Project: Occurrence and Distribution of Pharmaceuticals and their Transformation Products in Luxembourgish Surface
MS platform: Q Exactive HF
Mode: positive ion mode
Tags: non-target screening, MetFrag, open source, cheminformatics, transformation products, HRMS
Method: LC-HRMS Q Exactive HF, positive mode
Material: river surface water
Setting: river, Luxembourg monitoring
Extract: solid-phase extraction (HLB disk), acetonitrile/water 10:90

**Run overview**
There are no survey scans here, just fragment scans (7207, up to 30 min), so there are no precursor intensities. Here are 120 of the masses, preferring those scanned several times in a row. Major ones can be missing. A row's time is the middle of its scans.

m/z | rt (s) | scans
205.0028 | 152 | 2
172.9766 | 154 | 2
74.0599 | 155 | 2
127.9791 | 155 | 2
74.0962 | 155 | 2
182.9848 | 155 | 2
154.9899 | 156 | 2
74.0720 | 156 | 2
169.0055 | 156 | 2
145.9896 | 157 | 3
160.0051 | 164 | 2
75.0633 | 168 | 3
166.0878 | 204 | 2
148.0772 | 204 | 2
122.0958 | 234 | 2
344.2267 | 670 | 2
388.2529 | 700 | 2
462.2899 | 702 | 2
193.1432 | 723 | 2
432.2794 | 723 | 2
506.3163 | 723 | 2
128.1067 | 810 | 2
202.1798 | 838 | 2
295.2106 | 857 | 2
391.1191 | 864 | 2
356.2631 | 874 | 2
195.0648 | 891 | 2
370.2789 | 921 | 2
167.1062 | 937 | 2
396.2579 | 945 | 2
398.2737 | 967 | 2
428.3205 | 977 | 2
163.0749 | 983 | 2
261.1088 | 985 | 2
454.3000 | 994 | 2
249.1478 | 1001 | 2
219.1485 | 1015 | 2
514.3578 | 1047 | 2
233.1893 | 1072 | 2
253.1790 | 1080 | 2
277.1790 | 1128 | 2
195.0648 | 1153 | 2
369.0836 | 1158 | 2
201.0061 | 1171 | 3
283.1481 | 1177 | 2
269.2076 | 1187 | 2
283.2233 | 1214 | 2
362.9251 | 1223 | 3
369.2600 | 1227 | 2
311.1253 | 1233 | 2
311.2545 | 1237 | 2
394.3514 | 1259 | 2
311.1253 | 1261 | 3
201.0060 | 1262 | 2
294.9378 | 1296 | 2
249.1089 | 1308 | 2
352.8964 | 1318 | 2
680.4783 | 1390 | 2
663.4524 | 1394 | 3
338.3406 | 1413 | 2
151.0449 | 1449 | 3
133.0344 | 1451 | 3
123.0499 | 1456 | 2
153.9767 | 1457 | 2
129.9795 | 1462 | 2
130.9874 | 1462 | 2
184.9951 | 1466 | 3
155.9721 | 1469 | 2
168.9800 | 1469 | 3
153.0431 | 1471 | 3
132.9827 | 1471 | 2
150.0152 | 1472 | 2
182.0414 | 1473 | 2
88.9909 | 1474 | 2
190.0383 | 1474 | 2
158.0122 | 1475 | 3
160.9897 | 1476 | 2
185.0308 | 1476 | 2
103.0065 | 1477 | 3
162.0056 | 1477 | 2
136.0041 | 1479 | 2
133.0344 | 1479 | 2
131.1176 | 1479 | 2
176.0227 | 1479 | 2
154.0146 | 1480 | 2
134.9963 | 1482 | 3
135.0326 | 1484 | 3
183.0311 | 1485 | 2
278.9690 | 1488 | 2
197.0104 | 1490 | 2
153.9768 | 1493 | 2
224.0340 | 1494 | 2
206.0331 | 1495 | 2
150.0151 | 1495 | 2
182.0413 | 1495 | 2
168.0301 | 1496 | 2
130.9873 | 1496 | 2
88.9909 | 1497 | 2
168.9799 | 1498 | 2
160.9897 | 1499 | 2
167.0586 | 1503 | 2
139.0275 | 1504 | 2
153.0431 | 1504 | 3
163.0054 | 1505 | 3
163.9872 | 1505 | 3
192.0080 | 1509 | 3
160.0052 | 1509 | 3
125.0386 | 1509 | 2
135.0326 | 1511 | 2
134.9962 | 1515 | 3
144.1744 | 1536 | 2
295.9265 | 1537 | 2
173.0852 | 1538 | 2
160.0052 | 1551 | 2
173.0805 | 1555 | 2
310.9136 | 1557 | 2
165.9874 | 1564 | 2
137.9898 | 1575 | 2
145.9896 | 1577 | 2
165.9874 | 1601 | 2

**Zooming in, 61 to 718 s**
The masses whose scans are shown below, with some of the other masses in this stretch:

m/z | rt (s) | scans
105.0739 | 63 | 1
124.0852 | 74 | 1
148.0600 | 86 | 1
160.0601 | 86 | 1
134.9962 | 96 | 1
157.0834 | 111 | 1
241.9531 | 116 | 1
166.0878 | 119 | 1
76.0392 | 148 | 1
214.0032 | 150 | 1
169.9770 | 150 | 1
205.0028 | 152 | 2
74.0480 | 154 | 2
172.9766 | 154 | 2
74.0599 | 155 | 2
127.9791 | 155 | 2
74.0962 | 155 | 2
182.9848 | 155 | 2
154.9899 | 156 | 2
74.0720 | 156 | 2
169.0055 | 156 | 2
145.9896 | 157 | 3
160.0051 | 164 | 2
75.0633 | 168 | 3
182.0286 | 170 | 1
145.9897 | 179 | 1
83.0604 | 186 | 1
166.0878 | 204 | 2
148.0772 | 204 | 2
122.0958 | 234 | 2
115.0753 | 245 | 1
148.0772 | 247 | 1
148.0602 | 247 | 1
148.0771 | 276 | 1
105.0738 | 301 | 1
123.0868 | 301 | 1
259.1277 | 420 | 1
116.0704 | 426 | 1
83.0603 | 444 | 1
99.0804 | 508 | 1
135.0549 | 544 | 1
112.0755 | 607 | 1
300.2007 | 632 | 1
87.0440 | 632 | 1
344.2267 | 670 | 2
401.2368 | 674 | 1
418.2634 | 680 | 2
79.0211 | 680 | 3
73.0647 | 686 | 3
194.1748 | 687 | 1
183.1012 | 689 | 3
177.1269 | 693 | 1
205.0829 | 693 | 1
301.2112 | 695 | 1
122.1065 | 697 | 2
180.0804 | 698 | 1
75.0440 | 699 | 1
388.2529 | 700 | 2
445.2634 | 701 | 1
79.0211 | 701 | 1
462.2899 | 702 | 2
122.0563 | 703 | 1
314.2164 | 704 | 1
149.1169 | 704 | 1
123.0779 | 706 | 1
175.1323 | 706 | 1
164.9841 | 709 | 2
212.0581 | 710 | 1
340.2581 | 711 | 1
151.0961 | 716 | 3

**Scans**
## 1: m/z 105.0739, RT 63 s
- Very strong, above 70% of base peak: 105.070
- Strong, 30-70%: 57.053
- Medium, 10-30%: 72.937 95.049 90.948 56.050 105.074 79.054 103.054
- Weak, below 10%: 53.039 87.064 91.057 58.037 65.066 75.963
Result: Composition C4H10NO2+; not identified further. The selected precursor is its M+1 isotope peak.

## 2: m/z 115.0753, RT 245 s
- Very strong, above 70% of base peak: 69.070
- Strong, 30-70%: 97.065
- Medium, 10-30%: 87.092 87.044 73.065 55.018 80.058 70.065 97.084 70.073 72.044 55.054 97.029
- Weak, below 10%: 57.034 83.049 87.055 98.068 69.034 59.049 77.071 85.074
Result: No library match. No formula scored well. Neutral losses: H2O to 97.065, C2H4 to 87.044, C2H2O to 73.065, CH2O2 to 69.070. Low-mass fragments fit 87.055 C3H7N2O+, 87.044 C4H7O2+, 72.044 C3H6NO+, 70.065 C4H8N+, 69.070 C5H9+, 59.049 C3H7O+, 57.034 C3H5O+, 55.054 C4H7+, 55.018 C3H3O+. Commonly read as 70.065 (proline immonium), though other structures fit.

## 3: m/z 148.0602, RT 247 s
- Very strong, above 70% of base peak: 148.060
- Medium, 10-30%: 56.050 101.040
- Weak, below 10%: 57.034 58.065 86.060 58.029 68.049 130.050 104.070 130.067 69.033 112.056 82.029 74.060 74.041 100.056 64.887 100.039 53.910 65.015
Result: Likely formula C5H9NO4 ([M+H]+, ion C5H10NO4+).
Peak formulas, by exact mass:
m/z 56.050 C3H6N+
m/z 57.034 C3H5O+
m/z 58.029 C2H4NO+
m/z 58.065 C3H8N+
m/z 68.049 C4H6N+
m/z 69.033 C4H5O+
m/z 74.060 C3H8NO+
m/z 82.029 C4H4NO+
m/z 86.060 C4H8NO+
m/z 100.039 C4H6NO2+
m/z 104.070 C4H10NO2+
m/z 130.050 C5H8NO3+
m/z 148.060 precursor
Ranked candidates for C5H9NO4 [M+H]+:
4,4-bis(hydroxymethyl)-1,3-oxazolidin-2-one, O=C1NC(CO)(CO)CO1: 0.05
5-[(1R)-1,2-dihydroxyethyl]-1,3-oxazolidin-2-one, O=C1NCC(C(O)CO)O1: 0.04
4,5-bis(hydroxymethyl)-1,3-oxazolidin-2-one, O=C1NC(CO)C(CO)O1: 0.04
5,5-bis(hydroxymethyl)-1,3-oxazolidin-2-one, O=C1NCC(CO)(CO)O1: 0.03
other: 0.84

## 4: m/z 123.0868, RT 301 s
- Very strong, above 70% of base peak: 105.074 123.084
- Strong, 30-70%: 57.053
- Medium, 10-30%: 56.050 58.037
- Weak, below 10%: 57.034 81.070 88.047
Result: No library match. No formula scored well.

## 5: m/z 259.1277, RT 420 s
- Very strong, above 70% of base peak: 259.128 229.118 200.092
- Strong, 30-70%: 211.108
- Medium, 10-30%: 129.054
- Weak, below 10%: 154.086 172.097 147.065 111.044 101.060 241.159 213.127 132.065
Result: Tentative composition C11H19N2O5+.
Peak formulas, by exact mass:
m/z 101.060 C5H9O2+
m/z 111.044 C6H7O2+
m/z 129.054 C6H9O3+
m/z 147.065 C6H11O4+
m/z 154.086 C8H12NO2+
m/z 172.097 C8H14NO3+
m/z 200.092 C9H14NO4+
m/z 211.108 C10H15N2O3+
m/z 229.118 C10H17N2O4+
m/z 259.128 precursor

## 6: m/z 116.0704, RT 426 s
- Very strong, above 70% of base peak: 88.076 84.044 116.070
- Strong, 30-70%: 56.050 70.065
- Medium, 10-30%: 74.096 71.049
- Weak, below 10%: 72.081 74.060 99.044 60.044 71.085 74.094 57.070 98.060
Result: Likely formula C5H9NO2 ([M+H]+, ion C5H10NO2+).
Peak formulas, by exact mass:
m/z 56.050 C3H6N+
m/z 60.044 C2H6NO+
m/z 70.065 C4H8N+
m/z 71.049 C4H7O+
m/z 72.081 C4H10N+
m/z 74.060 C3H8NO+
m/z 84.044 C4H6NO+
m/z 88.076 C4H10NO+
m/z 99.044 C5H7O2+
m/z 116.070 precursor

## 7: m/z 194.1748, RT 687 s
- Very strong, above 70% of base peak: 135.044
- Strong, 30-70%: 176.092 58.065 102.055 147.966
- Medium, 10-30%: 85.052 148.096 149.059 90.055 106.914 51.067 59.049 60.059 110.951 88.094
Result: Tentative composition C9H24NO3+. The call may need more than this one scan.

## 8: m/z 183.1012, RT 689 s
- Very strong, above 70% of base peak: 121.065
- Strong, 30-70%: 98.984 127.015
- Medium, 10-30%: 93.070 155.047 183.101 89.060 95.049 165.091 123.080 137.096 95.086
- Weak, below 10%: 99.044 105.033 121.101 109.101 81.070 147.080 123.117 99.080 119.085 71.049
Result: Likely formula C10H14O3 ([M+H]+, ion C10H15O3+).
Peak formulas, by exact mass:
m/z 71.049 C4H7O+
m/z 81.070 C6H9+
m/z 89.060 C4H9O2+
m/z 93.070 C7H9+
m/z 95.049 C6H7O+
m/z 95.086 C7H11+
m/z 99.044 C5H7O2+
m/z 99.080 C6H11O+
m/z 105.033 C7H5O+
m/z 109.101 C8H13+
m/z 119.085 C9H11+
m/z 121.065 C8H9O+
m/z 121.101 C9H13+
m/z 123.080 C8H11O+
m/z 137.096 C9H13O+
m/z 147.080 C10H11O+
m/z 165.091 C10H13O2+
m/z 183.101 precursor
Ranked candidates for C10H14O3 [M+H]+:
2-(2-phenoxyethoxy)ethanol, OCCOCCOc1ccccc1: 0.22
other: 0.78

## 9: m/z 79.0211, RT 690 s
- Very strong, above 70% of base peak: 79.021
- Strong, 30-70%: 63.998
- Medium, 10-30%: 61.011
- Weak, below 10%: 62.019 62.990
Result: Best structure, with high confidence: Dimethyl sulfoxide, C[S+](C)[O-] (C2H6OS, [M+H]+).
Peak formulas, by exact mass:
m/z 61.011 C2H5S+
m/z 79.021 precursor
Ranked candidates for C2H6OS [M+H]+:
Dimethyl sulfoxide, C[S+](C)[O-]: 0.90
other: 0.10

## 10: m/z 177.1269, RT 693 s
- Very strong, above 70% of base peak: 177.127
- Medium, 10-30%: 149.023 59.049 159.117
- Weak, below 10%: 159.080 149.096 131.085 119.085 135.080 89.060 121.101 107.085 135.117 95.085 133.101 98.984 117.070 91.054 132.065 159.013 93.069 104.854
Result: Composition C12H17O+; not identified further.
Peak formulas, by exact mass:
m/z 59.049 C3H7O+
m/z 91.054 C7H7+
m/z 93.069 C7H9+
m/z 95.085 C7H11+
m/z 107.085 C8H11+
m/z 117.070 C9H9+
m/z 119.085 C9H11+
m/z 121.101 C9H13+
m/z 131.085 C10H11+
m/z 133.101 C10H13+
m/z 135.080 C9H11O+
m/z 135.117 C10H15+
m/z 149.096 C10H13O+
m/z 159.117 C12H15+
m/z 177.127 precursor

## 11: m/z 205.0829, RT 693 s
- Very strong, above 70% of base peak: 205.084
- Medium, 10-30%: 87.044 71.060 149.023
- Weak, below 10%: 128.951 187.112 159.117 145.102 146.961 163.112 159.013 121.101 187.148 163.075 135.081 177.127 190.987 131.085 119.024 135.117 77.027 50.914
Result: Composition C10H14NaO3+; not identified further. Another ion of the same compound would help confirm this.

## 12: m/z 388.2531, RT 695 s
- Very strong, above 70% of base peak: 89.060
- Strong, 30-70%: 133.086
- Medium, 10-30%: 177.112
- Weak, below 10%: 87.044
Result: Likely Octaethylene glycol, OCCOCCOCCOCCOCCOCCOCCOCCO (C16H34O9, [M+NH4]+).
Peak formulas, by exact mass:
m/z 89.060 C4H9O2+ from *CCOCCO
m/z 133.086 C6H13O3+ from *CCOCCOCCO
m/z 177.112 C8H17O4+ from *CCOCCOCCOCCO
Ranked candidates for C16H34O9 [M+NH4]+:
Octaethylene glycol, OCCOCCOCCOCCOCCOCCOCCOCCO: 0.88
other: 0.12

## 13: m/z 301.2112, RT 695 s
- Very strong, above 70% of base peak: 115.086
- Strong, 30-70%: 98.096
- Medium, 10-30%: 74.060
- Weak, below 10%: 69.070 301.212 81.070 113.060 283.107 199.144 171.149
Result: Tentative composition C15H29N2O4+.
Peak formulas, by exact mass:
m/z 69.070 C5H9+
m/z 74.060 C3H8NO+
m/z 81.070 C6H9+
m/z 98.096 C6H12N+
m/z 113.060 C6H9O2+
m/z 115.086 C5H11N2O+
m/z 301.212 precursor

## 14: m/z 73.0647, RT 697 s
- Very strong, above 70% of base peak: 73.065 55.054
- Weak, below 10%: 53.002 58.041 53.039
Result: Likely formula C4H8O ([M+H]+, ion C4H9O+). Likely class: Organooxygen compounds.
Peak formulas, by exact mass:
m/z 55.054 C4H7+
m/z 73.065 precursor
Ranked candidates for C4H8O [M+H]+:
Butanone, CCC(C)=O: 0.47
2-methylpropanal, CC(C)C=O: 0.11
other: 0.42

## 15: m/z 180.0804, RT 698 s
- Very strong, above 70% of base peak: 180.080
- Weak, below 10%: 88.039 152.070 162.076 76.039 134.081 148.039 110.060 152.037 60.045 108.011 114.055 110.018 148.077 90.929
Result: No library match. No formula scored well. Low-mass fragments fit 88.039 C3H6NO2+, 76.039 C2H6NO2+, 60.045 C2H6NO+.

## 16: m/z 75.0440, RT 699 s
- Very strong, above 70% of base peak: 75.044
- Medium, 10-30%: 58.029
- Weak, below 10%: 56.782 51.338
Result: Composition C3H7O2+; not identified further. This scan alone may not settle the call.

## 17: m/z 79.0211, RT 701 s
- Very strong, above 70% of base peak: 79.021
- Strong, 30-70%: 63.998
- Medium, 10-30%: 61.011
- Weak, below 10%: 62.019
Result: Best structure, with high confidence: Dimethyl sulfoxide, C[S+](C)[O-] (C2H6OS, [M+H]+).
Peak formulas, by exact mass:
m/z 61.011 C2H5S+
m/z 79.021 precursor
Ranked candidates for C2H6OS [M+H]+:
Dimethyl sulfoxide, C[S+](C)[O-]: 0.90
other: 0.10

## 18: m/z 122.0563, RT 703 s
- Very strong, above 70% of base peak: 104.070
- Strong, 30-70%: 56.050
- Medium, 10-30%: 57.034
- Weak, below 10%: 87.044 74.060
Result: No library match. No formula scored well. Low-mass fragments fit 57.034 C3H5O+, 56.050 C3H6N+.

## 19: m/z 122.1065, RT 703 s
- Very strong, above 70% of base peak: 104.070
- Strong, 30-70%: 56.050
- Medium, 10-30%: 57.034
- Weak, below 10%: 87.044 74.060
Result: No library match. No formula scored well.

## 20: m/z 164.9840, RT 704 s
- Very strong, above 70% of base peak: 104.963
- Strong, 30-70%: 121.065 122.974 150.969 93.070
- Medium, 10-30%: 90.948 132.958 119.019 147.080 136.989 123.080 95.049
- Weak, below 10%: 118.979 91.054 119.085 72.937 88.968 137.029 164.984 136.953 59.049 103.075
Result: Probably not a sample metabolite as such: iron adduct ion, FeC3H9O4+.

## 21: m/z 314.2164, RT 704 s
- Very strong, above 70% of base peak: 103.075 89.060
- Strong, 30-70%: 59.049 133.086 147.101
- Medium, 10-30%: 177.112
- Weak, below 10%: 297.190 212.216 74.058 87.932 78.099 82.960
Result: Likely hexaethylene glycol monomethyl ether, COCCOCCOCCOCCOCCOCCO (C13H28O7, [M+NH4]+).
Peak formulas, by exact mass:
m/z 59.049 C3H7O+
m/z 89.060 C4H9O2+
m/z 103.075 C5H11O2+ from *CCOCCOC
m/z 133.086 C6H13O3+
m/z 147.101 C7H15O3+ from *CCOCCOCCOC
m/z 297.190 C13H29O7+
Ranked candidates for C13H28O7 [M+NH4]+:
hexaethylene glycol monomethyl ether, COCCOCCOCCOCCOCCOCCO: 0.78
other: 0.22

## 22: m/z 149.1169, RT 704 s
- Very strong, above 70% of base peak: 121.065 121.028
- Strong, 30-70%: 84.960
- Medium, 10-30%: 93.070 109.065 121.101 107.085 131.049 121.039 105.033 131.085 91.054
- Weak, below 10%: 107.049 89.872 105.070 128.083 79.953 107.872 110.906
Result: Tentative composition C7H17O3+. Another ion of the same compound would help confirm this.

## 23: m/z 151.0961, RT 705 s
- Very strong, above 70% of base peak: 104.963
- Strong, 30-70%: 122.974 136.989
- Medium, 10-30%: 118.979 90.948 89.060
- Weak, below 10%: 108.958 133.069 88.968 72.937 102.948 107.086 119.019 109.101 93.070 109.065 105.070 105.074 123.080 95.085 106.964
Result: Likely formula C6H14O4 ([M+H]+, ion C6H15O4+). Some main peaks are unassigned, so the spectrum may be mixed.

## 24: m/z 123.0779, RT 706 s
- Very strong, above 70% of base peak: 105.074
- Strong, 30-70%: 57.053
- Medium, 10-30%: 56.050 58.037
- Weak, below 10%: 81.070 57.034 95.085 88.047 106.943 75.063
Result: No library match. No formula scored well. Low-mass fragments fit 81.070 C6H9+, 57.034 C3H5O+, 56.050 C3H6N+.

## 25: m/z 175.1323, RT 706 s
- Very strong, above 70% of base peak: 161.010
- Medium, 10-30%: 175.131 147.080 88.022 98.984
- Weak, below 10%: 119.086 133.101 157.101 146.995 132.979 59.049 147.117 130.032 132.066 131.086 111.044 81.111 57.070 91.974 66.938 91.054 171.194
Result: Tentative composition C9H19O3+. Another ion of the same compound would help confirm this.

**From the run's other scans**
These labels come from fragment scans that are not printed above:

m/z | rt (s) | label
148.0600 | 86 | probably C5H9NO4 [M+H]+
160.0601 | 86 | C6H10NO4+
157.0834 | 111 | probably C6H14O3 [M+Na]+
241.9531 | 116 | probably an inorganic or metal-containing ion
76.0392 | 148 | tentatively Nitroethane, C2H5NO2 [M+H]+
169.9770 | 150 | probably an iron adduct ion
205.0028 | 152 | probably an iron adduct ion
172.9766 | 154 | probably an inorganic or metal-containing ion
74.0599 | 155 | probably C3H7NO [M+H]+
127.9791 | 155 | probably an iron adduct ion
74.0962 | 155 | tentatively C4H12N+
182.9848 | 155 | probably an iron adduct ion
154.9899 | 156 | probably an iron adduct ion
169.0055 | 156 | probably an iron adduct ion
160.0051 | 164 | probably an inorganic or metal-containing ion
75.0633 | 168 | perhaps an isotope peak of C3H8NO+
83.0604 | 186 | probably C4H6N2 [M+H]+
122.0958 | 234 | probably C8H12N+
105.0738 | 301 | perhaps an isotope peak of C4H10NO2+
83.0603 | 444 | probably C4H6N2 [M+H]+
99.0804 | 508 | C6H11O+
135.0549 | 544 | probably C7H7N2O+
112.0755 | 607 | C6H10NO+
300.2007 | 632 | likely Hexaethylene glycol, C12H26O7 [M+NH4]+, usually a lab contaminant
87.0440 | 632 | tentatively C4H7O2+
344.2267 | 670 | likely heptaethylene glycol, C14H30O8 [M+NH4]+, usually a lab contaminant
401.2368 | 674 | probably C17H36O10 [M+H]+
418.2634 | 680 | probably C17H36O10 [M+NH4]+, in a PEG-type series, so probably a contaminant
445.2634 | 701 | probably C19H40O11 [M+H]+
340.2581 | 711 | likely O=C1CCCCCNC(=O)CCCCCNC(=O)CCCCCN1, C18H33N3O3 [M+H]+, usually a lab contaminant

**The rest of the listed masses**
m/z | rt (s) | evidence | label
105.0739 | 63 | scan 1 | perhaps an isotope peak of C4H10NO2+
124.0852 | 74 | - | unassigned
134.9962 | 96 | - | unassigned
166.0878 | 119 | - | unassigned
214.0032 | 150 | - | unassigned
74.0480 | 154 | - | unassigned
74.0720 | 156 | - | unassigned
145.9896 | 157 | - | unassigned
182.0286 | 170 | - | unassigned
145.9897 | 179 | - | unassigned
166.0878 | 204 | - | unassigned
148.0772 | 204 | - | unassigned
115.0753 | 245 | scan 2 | unassigned
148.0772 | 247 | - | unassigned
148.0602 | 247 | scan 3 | probably C5H9NO4 [M+H]+
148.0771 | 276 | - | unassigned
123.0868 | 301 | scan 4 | unassigned
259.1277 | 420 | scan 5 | tentatively C11H19N2O5+
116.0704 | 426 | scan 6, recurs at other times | probably C5H9NO2 [M+H]+ (perhaps background, or a peak's tail)
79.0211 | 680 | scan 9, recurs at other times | Dimethyl sulfoxide, C2H6OS [M+H]+, usually a lab contaminant (perhaps background, or a peak's tail)
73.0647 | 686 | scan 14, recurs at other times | probably C4H8O [M+H]+ (perhaps background, or a peak's tail)
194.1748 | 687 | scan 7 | tentatively C9H24NO3+
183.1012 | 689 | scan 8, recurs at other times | probably C10H14O3 [M+H]+ (perhaps background, or a peak's tail)
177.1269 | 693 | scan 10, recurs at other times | C12H17O+ (perhaps background, or a peak's tail)
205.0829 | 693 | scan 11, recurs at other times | probably C10H14NaO3+ (perhaps background, or a peak's tail)
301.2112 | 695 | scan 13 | tentatively C15H29N2O4+
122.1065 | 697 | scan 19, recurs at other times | unassigned (perhaps background, or a peak's tail)
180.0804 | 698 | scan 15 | unassigned
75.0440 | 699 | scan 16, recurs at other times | probably C3H7O2+ (perhaps background, or a peak's tail)
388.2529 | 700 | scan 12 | likely Octaethylene glycol, C16H34O9 [M+NH4]+, usually a lab contaminant
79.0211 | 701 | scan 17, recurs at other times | Dimethyl sulfoxide, C2H6OS [M+H]+, usually a lab contaminant (perhaps background, or a peak's tail)
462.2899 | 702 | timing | probably [M+NH4]+ of the molecule that gives 445.2634 (C19H40O11)
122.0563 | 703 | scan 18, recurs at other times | unassigned (perhaps background, or a peak's tail)
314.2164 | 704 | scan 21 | likely hexaethylene glycol monomethyl ether, C13H28O7 [M+NH4]+, usually a lab contaminant
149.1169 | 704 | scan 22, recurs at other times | tentatively C7H17O3+ (perhaps background, or a peak's tail)
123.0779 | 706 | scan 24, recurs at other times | unassigned (perhaps background, or a peak's tail)
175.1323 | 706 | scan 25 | tentatively C9H19O3+
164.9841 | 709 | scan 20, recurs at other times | probably an iron adduct ion (perhaps background, or a peak's tail)
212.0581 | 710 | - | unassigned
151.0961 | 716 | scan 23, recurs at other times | probably C6H14O4 [M+H]+ (the spectrum may be mixed) (perhaps background, or a peak's tail)

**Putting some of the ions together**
- At 701 s, 2 masses probably come from one molecule, C19H40O11: 445.2634 [M+H]+ and 462.2899 [M+NH4]+.